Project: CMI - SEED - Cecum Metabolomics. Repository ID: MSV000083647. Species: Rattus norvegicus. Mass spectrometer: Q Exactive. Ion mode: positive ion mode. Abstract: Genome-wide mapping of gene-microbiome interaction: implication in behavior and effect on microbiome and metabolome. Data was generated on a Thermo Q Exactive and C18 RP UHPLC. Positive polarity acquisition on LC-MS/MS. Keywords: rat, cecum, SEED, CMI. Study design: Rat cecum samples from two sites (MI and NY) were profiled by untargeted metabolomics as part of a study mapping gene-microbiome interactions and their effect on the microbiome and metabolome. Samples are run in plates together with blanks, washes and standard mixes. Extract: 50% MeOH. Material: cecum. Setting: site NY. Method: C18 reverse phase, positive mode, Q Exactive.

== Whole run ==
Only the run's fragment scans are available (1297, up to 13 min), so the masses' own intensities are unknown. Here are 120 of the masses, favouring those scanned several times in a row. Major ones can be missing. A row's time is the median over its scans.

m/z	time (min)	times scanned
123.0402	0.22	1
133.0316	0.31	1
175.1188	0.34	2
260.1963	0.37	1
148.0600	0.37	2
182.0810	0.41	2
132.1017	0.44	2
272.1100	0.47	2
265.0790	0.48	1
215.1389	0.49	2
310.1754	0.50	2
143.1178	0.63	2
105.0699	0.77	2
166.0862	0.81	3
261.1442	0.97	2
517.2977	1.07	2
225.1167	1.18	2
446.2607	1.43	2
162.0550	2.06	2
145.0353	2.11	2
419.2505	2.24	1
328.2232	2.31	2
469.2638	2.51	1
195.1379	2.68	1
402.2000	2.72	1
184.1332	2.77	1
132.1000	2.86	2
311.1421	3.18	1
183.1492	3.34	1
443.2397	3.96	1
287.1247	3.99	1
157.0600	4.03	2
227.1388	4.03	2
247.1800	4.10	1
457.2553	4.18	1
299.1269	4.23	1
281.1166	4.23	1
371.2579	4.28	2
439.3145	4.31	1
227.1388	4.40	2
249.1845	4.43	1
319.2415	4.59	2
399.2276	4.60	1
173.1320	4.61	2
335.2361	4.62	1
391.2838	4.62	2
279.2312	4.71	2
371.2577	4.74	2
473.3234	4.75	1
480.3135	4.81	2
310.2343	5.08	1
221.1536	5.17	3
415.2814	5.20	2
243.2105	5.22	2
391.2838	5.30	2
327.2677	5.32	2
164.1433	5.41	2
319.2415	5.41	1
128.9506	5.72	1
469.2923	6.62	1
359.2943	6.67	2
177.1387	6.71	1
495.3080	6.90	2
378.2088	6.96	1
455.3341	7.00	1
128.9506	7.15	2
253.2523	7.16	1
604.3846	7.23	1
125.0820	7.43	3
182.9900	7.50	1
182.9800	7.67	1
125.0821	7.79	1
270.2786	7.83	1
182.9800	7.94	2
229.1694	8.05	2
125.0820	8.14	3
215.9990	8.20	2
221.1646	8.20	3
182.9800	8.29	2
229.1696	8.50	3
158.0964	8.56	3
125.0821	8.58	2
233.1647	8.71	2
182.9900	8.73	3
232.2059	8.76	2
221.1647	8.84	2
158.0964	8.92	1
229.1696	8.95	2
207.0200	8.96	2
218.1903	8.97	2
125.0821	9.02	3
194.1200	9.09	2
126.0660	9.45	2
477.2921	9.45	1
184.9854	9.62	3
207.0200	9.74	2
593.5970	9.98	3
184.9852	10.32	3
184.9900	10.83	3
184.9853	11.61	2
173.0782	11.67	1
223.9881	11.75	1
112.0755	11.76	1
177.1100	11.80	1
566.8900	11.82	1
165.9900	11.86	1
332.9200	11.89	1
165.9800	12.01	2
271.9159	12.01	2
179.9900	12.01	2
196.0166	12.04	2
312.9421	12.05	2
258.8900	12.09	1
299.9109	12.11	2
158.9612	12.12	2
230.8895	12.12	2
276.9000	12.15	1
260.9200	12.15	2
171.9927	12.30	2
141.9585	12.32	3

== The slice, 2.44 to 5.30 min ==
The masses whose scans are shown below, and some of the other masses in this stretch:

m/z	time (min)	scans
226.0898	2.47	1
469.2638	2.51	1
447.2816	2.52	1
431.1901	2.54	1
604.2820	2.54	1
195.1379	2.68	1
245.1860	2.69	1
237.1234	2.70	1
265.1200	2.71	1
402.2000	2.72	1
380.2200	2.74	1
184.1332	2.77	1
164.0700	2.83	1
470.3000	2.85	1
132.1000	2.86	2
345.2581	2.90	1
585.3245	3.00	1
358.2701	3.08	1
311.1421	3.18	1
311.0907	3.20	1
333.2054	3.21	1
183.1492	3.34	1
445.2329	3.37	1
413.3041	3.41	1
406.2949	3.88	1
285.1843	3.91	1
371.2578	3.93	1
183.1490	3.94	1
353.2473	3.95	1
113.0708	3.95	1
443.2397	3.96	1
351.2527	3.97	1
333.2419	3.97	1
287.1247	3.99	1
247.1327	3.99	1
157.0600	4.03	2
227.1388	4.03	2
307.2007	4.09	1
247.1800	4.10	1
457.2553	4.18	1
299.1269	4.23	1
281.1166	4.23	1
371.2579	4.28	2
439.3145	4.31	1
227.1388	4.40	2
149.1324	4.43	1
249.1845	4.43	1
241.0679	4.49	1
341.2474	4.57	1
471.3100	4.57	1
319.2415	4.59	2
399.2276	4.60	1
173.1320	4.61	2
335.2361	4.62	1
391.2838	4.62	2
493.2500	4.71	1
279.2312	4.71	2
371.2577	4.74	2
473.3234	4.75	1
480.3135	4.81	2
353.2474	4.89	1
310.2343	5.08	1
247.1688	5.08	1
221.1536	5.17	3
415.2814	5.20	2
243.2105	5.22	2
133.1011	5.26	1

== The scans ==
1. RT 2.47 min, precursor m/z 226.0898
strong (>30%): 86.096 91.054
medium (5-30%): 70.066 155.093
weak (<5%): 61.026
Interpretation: Ion formula probably C11H16NO2S+. Estimated probability 0.59.
Peaks: m/z 70.066 C4H8N+ | m/z 86.096 C5H12N+ | m/z 91.054 C7H7+

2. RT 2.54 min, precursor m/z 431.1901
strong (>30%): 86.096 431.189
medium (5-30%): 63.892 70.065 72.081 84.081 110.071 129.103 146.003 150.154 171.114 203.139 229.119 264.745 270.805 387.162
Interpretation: Likely formula C19H28N4O6 ([M+Na]+, ion C19H28N4NaO6+). This ion alone may not settle the call. Estimated probability 0.74.
Peaks: m/z 70.065 C4H8N+ | m/z 72.081 C4H10N+ | m/z 84.081 C5H10N+ | m/z 86.096 C5H12N+ | m/z 110.071 C5H8N3+ | m/z 129.103 C6H13N2O+ | m/z 203.139 C9H19N2O3+ | m/z 229.119 C10H17N2O4+ | m/z 387.162 C17H24N4NaO5+ loss of C2H4O | m/z 431.189 C19H28N4NaO6+ (precursor)

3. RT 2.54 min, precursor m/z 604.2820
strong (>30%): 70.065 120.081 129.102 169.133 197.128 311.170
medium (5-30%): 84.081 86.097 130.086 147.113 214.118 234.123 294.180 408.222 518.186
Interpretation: Ion formula probably C25H42N5O12+. This spectrum alone may not be enough to confirm it. Estimated probability 0.63.
Peaks: m/z 70.065 C4H8N+ | m/z 84.081 C5H10N+ | m/z 86.097 C5H12N+ | m/z 120.081 C8H10N+ | m/z 129.102 C6H13N2O+ | m/z 130.086 C6H12NO2+ | m/z 147.113 C6H15N2O2+ | m/z 169.133 C9H17N2O+ | m/z 197.128 C10H17N2O2+ | m/z 214.118 C9H16N3O3+ | m/z 234.123 C12H16N3O2+ | m/z 294.180 C15H24N3O3+

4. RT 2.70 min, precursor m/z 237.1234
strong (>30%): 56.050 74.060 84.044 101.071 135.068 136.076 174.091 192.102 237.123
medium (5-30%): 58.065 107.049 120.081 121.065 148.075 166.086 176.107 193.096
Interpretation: Mass differences fit CH3NO to 192.102. Ranked ion formulas (unconfirmed): C12H17N2O3+, score 0.89. The first would be C12H16N2O3 as [M+H]+. If C12H17N2O3+: assigned product ions: 193.096 C10H13N2O2+, 192.102 C11H14NO2+, 176.107 C11H14NO+, 174.091 C11H12NO+, 166.086 C9H12NO2+, 148.075 C9H10NO+, 136.076 C8H10NO+, 121.065 C8H9O+, 120.081 C8H10N+, 107.049 C7H7O+, 101.071 C4H9N2O+, 84.044 C4H6NO+, 74.060 C3H8NO+, 58.065 C3H8N+, 56.050 C3H6N+. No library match.

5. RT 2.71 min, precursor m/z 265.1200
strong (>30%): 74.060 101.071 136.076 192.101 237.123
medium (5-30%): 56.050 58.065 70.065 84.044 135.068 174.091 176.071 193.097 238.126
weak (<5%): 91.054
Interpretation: By mass alone: 136.076 C8H10NO+, 101.071 C4H9N2O+, 84.044 C4H6NO+, 74.060 C3H8NO+, 70.065 C4H8N+, 58.065 C3H8N+, 56.050 C3H6N+. Formula: undetermined. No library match.

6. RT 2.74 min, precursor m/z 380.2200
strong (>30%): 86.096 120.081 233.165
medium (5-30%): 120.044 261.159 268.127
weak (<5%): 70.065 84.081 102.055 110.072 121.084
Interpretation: By mass alone: 120.081 C8H10N+, 86.096 C5H12N+. Ranked ion formulas (unconfirmed): C16H34N3O5S+, score 0.09. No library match.

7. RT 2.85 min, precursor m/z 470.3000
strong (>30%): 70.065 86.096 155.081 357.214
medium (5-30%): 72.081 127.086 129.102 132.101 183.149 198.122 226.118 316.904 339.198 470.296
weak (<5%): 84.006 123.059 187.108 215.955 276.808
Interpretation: By mass alone: 155.081 C7H11N2O2+, 132.101 C6H14NO2+, 129.102 C6H13N2O+, 127.086 C6H11N2O+, 86.096 C5H12N+, 72.081 C4H10N+, 70.065 C4H8N+. Ranked ion formulas (unconfirmed): C27H40N3O4+, score 0.10. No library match.

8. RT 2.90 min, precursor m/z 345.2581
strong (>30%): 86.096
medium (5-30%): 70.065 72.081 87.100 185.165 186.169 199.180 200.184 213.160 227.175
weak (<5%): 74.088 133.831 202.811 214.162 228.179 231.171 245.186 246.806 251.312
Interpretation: Likely formula C17H33N3O4 ([M+H]+, ion C17H34N3O4+). The selected precursor is its M+1 isotope peak. Estimated probability 0.79.

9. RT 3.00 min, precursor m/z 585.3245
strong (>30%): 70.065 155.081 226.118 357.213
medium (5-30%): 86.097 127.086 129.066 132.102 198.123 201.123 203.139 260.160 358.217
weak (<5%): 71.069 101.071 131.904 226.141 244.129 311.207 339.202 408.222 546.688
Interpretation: Likely formula C26H44N6O9 ([M+H]+, ion C26H45N6O9+). Estimated probability 0.89. Class: Polypeptides.
Peaks: m/z 70.065 C4H8N+ | m/z 86.097 C5H12N+ | m/z 127.086 C6H11N2O+ | m/z 129.066 C5H9N2O2+ | m/z 132.102 C6H14NO2+ | m/z 155.081 C7H11N2O2+ | m/z 198.123 C9H16N3O2+ | m/z 201.123 C9H17N2O3+ | m/z 203.139 C9H19N2O3+ | m/z 226.118 C10H16N3O3+ | m/z 244.129 C10H18N3O4+ | m/z 260.160 C11H22N3O4+

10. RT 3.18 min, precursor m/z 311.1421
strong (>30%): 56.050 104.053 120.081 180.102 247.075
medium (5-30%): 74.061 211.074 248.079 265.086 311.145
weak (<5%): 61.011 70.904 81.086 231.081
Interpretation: Likely formula C15H22N2O3S ([M+H]+, ion C15H23N2O3S+). Estimated probability 0.94. Class: Carboxylic acids and derivatives.
Structure candidates for C15H22N2O3S [M+H]+, most likely first: COC(=O)C(Cc1ccccc1)NC(=O)C(N)CCSC (in silico) 0.22 | something else 0.78
Peaks: m/z 56.050 C3H6N+ | m/z 61.011 C2H5S+ | m/z 74.061 C3H8NO+ | m/z 104.053 C4H10NS+ | m/z 120.081 C8H10N+ | m/z 180.102 C10H14NO2+ | m/z 311.145 C15H23N2O3S+ (precursor)

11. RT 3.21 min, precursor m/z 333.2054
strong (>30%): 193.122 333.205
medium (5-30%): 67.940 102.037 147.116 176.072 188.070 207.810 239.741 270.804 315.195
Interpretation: Mass differences fit H2O to 315.195. Ranked ion formulas (unconfirmed): C20H29O4+, score 0.92. The first would be C20H28O4 as [M+H]+. If C20H29O4+: fragment formulas: 315.195 C20H27O3+, 193.122 C12H17O2+, 147.116 C11H15+. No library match.

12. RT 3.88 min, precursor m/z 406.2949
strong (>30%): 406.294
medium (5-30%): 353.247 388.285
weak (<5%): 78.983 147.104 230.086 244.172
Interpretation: Ion formula probably C24H40NO4+. Estimated probability 0.90.
Peaks: m/z 147.104 C10H13N+• | m/z 353.247 C24H33O2+ loss of 2 H2O + NH3 | m/z 388.285 C24H38NO3+ loss of H2O | m/z 406.294 C24H40NO4+ (precursor)

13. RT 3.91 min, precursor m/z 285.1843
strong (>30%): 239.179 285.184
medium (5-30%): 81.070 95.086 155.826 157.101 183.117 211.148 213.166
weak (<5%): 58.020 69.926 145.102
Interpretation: Ion formula C19H25O2+; adduct and structure open. Estimated probability 1.00.
Peaks: m/z 81.070 C6H9+ | m/z 95.086 C7H11+ | m/z 145.102 C11H13+ | m/z 157.101 C12H13+ | m/z 183.117 C14H15+ | m/z 211.148 C16H19+ loss of C3H6O2 | m/z 239.179 C18H23+ loss of CH2O2 | m/z 285.184 C19H25O2+ (precursor)

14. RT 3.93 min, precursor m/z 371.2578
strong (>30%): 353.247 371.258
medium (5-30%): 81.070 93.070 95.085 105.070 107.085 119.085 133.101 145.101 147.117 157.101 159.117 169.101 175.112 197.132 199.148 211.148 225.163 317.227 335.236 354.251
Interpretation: Ion formula C24H35O3+; adduct and structure open. Estimated probability 1.00. Class: Steroids and steroid derivatives.
Peaks: m/z 81.070 C6H9+ | m/z 93.070 C7H9+ | m/z 95.085 C7H11+ | m/z 105.070 C8H9+ | m/z 107.085 C8H11+ | m/z 119.085 C9H11+ | m/z 133.101 C10H13+ | m/z 145.101 C11H13+ | m/z 147.117 C11H15+ | m/z 157.101 C12H13+ | m/z 159.117 C12H15+ | m/z 169.101 C13H13+ | m/z 175.112 C12H15O+ | m/z 197.132 C15H17+ | m/z 199.148 C15H19+ | m/z 211.148 C16H19+ | m/z 225.163 C17H21+ | m/z 317.227 C24H29+ loss of 3 H2O | m/z 335.236 C24H31O+ loss of 2 H2O | m/z 353.247 C24H33O2+ loss of H2O | m/z 371.258 C24H35O3+ (precursor)

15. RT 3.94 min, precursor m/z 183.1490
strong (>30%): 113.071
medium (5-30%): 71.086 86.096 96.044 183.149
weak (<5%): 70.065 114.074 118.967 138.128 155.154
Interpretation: Ion formula C10H19N2O+; adduct and structure open. Estimated probability 1.00.
Peaks: m/z 70.065 C4H8N+ | m/z 71.086 C5H11+ | m/z 86.096 C5H12N+ loss of C5H7NO | m/z 96.044 C5H6NO+ loss of C5H13N | m/z 113.071 C5H9N2O+ loss of C5H10 | m/z 155.154 C9H19N2+ loss of CO | m/z 183.149 C10H19N2O+ (precursor)

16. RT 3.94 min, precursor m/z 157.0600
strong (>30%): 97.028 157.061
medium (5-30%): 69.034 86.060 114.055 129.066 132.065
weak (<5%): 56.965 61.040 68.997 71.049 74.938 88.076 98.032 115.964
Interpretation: Ion formula C6H9N2O3+; adduct and structure open. Estimated probability 1.00. Class: Diazines. Possibly formed in the source.
Peaks: m/z 68.997 C3HO2+ loss of C3H8N2O | m/z 69.034 C4H5O+ loss of C2H4N2O2 | m/z 86.060 C4H8NO+ loss of C2HNO2 | m/z 97.028 C5H5O2+ loss of CH4N2O | m/z 114.055 C5H8NO2+ loss of HNCO | m/z 129.066 C5H9N2O2+ loss of CO | m/z 157.061 C6H9N2O3+ (precursor)

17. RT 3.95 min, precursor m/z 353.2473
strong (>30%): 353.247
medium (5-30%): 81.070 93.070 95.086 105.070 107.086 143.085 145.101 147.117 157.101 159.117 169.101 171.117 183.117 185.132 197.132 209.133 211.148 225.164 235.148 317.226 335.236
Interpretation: Ion formula C24H33O2+; adduct and structure open. Estimated probability 0.99. Class: Steroids and steroid derivatives.
Peaks: m/z 81.070 C6H9+ | m/z 93.070 C7H9+ | m/z 95.086 C7H11+ | m/z 105.070 C8H9+ | m/z 107.086 C8H11+ | m/z 143.085 C11H11+ | m/z 145.101 C11H13+ | m/z 147.117 C11H15+ | m/z 157.101 C12H13+ | m/z 159.117 C12H15+ | m/z 169.101 C13H13+ | m/z 171.117 C13H15+ | m/z 183.117 C14H15+ | m/z 185.132 C14H17+ | m/z 197.132 C15H17+ | m/z 209.133 C16H17+ | m/z 211.148 C16H19+ | m/z 225.164 C17H21+ | m/z 235.148 C18H19+ | m/z 317.226 C24H29+ loss of 2 H2O | m/z 335.236 C24H31O+ loss of H2O | m/z 353.247 C24H33O2+ (precursor)

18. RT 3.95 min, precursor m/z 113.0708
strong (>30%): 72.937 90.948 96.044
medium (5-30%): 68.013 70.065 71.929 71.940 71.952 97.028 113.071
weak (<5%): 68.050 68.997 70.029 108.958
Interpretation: Likely formula C5H8N2O ([M+H]+, ion C5H9N2O+). Much of the strong signal is not assigned to this ion.

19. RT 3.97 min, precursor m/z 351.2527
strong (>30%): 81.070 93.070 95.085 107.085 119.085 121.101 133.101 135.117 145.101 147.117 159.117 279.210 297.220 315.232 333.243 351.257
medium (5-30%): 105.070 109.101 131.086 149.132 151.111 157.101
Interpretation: Likely formula C21H34O4 ([M+H]+, ion C21H35O4+). Estimated probability 0.95. Class: Steroids and steroid derivatives.
Structure candidates for C21H34O4 [M+H]+, most likely first: 3alpha,20alpha,21-Trihydroxy-5beta-pregnane-11-one, CC12CC(=O)C3C(CCC4CC(O)CCC43C)C1CCC2C(O)CO 0.30 | Pregnanetriolone, CC(O)C1(O)CCC2C3CCC4CC(O)CCC4(C)C3C(=O)CC21C 0.07 | something else 0.63
Peaks: m/z 81.070 C6H9+ | m/z 93.070 C7H9+ | m/z 95.085 C7H11+ | m/z 105.070 C8H9+ | m/z 107.085 C8H11+ | m/z 109.101 C8H13+ | m/z 119.085 C9H11+ | m/z 121.101 C9H13+ | m/z 131.086 C10H11+ | m/z 133.101 C10H13+ | m/z 135.117 C10H15+ | m/z 145.101 C11H13+ | m/z 147.117 C11H15+ | m/z 149.132 C11H17+ | m/z 151.111 C10H15O+ | m/z 157.101 C12H13+ | m/z 159.117 C12H15+ | m/z 279.210 C21H27+ | m/z 297.220 C21H29O+ loss of 3 H2O | m/z 315.232 C21H31O2+ loss of 2 H2O | m/z 333.243 C21H33O3+ loss of H2O | m/z 351.257 C21H35O4+ (precursor)

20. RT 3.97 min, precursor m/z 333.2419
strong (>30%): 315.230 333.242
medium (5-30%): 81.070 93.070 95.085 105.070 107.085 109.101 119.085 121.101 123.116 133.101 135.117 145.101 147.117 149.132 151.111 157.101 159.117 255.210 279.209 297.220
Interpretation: Appears at about the same time as scan 19, and the two masses fit one molecule, C21H34O4, as [M+H]+ there and [M+H-H2O]+ here. The ion is then C21H33O3+.
Peaks: m/z 81.070 C6H9+ | m/z 93.070 C7H9+ | m/z 95.085 C7H11+ | m/z 105.070 C8H9+ | m/z 107.085 C8H11+ | m/z 109.101 C8H13+ | m/z 119.085 C9H11+ | m/z 121.101 C9H13+ | m/z 123.116 C9H15+ | m/z 133.101 C10H13+ | m/z 135.117 C10H15+ | m/z 145.101 C11H13+ | m/z 147.117 C11H15+ | m/z 149.132 C11H17+ | m/z 151.111 C10H15O+ | m/z 157.101 C12H13+ | m/z 159.117 C12H15+ | m/z 255.210 C19H27+ loss of C2H6O3 | m/z 279.209 C21H27+ loss of 3 H2O | m/z 297.220 C21H29O+ loss of 2 H2O | m/z 315.230 C21H31O2+ loss of H2O | m/z 333.242 C21H33O3+ (precursor)

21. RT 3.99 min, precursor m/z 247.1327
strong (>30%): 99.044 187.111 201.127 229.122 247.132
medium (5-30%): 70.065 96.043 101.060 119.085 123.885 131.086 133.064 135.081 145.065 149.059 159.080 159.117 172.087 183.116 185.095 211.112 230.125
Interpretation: Ion formula C15H19O3+; adduct and structure open. Estimated probability 1.00.
Peaks: m/z 99.044 C5H7O2+ | m/z 101.060 C5H9O2+ | m/z 119.085 C9H11+ | m/z 131.086 C10H11+ | m/z 133.064 C9H9O+ | m/z 135.081 C9H11O+ | m/z 145.065 C10H9O+ | m/z 149.059 C9H9O2+ loss of C6H10O | m/z 159.080 C11H11O+ loss of C4H8O2 | m/z 159.117 C12H15+ loss of C3H4O3 | m/z 183.116 C14H15+ loss of CH2O2 + H2O | m/z 185.095 C13H13O+ loss of C2H6O2 | m/z 187.111 C13H15O+ loss of C2H4O2 | m/z 201.127 C14H17O+ loss of CH2O2 | m/z 211.112 C15H15O+ loss of 2 H2O | m/z 229.122 C15H17O2+ loss of H2O | m/z 247.132 C15H19O3+ (precursor)

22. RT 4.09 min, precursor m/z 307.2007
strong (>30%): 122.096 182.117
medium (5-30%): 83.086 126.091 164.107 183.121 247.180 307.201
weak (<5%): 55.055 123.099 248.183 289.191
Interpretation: Ion formula probably C17H27N2O3+. Estimated probability 0.51.
Peaks: m/z 83.086 C6H11+ | m/z 122.096 C8H12N+ | m/z 126.091 C7H12NO+ | m/z 164.107 C10H14NO+ | m/z 182.117 C10H16NO2+ | m/z 247.180 C15H23N2O+ loss of C2H4O2 | m/z 307.201 C17H27N2O3+ (precursor)

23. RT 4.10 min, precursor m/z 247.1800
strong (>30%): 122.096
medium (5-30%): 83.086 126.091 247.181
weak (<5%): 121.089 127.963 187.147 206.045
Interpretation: Ion formula C15H23N2O+; adduct and structure open. Estimated probability 0.98.
Peaks: m/z 83.086 C6H11+ | m/z 122.096 C8H12N+ | m/z 126.091 C7H12NO+ | m/z 247.181 C15H23N2O+ (precursor)

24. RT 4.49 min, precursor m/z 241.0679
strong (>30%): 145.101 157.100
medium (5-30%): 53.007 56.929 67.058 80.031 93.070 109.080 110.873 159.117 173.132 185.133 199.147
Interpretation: Formula: undetermined. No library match.

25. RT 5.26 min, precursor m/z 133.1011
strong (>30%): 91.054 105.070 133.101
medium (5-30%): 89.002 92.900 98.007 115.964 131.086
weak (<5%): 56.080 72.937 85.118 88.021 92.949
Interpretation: Likely formula C10H14O ([M+H-H2O]+, ion C10H13+). This scan alone may not settle the call. Estimated probability 0.74.
Structure candidates for C10H14O [M+H-H2O]+, most likely first: 4-tert-Butylphenol, CC(C)(C)c1ccc(O)cc1 0.20 | p-Cymen-8-ol, Cc1ccc(C(C)(C)O)cc1 0.03 | Cuminyl alcohol, CC(C)c1ccc(CO)cc1 0.03 | something else 0.74
Peaks: m/z 91.054 C7H7+ loss of C3H6 | m/z 105.070 C8H9+ loss of C2H4 | m/z 133.101 C10H13+ (precursor)

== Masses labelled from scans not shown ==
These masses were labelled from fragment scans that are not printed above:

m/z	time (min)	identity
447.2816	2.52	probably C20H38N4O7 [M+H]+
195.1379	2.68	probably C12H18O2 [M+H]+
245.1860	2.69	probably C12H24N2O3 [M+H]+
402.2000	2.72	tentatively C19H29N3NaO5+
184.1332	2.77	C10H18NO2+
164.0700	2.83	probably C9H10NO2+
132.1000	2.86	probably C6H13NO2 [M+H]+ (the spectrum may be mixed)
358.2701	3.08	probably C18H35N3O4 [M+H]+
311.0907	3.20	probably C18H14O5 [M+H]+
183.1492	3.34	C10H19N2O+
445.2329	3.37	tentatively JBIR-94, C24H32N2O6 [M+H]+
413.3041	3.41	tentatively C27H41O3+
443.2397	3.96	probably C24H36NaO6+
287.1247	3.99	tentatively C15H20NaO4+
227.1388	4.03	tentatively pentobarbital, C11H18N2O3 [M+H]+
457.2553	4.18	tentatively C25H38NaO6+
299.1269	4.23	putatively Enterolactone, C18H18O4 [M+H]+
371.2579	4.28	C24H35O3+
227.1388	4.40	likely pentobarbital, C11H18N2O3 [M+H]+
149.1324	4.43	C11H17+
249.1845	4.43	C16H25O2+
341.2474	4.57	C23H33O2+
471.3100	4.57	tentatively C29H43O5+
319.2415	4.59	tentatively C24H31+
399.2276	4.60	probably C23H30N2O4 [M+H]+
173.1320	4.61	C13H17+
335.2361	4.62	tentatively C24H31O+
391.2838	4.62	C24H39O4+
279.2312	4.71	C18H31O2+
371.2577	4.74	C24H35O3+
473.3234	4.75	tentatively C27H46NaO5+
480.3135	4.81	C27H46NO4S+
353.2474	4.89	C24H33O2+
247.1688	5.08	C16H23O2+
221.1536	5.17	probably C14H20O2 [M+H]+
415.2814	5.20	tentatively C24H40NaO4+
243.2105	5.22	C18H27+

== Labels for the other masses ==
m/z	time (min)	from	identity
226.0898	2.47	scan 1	tentatively C11H16NO2S+
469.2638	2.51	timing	probably [M+Na]+ of the molecule that gives 447.2816 (C20H38N4O7)
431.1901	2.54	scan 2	probably C19H28N4O6 [M+Na]+
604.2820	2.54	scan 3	tentatively C25H42N5O12+
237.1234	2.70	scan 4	unknown
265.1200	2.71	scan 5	unknown
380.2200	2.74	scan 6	unknown
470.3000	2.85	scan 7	unknown
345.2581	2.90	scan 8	perhaps an isotope peak of C17H34N3O4+
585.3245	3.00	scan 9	probably C26H44N6O9 [M+H]+
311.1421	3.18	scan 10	probably C15H22N2O3S [M+H]+
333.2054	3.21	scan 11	unknown
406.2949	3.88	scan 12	tentatively C24H40NO4+
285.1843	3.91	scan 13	C19H25O2+
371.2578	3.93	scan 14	C24H35O3+
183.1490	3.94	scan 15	C10H19N2O+
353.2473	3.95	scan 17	C24H33O2+
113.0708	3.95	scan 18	probably C5H8N2O [M+H]+ (the spectrum may be mixed)
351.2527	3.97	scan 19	probably C21H34O4 [M+H]+
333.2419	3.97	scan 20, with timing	probably [M+H-H2O]+ of the molecule that gives 351.2527 (C21H34O4)
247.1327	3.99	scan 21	C15H19O3+
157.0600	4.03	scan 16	C6H9N2O3+
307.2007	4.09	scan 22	tentatively C17H27N2O3+
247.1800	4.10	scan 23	C15H23N2O+
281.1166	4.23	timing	probably [M+H-H2O]+ of the molecule that gives 299.1269 (putatively Enterolactone)
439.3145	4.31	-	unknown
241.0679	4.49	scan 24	unknown
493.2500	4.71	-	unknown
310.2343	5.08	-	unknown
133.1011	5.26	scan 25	probably C10H14O [M+H-H2O]+

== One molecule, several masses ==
- At 2.52 min, 2 masses probably come from one molecule, C20H38N4O7: 447.2816 [M+H]+ and 469.2638 [M+Na]+.
- At 3.97 min, 2 masses probably come from one molecule, C21H34O4: 351.2527 [M+H]+ and 333.2419 [M+H-H2O]+.
- At 4.23 min, 2 masses probably come from one molecule, putatively Enterolactone (C18H18O4): 299.1269 [M+H]+ and 281.1166 [M+H-H2O]+.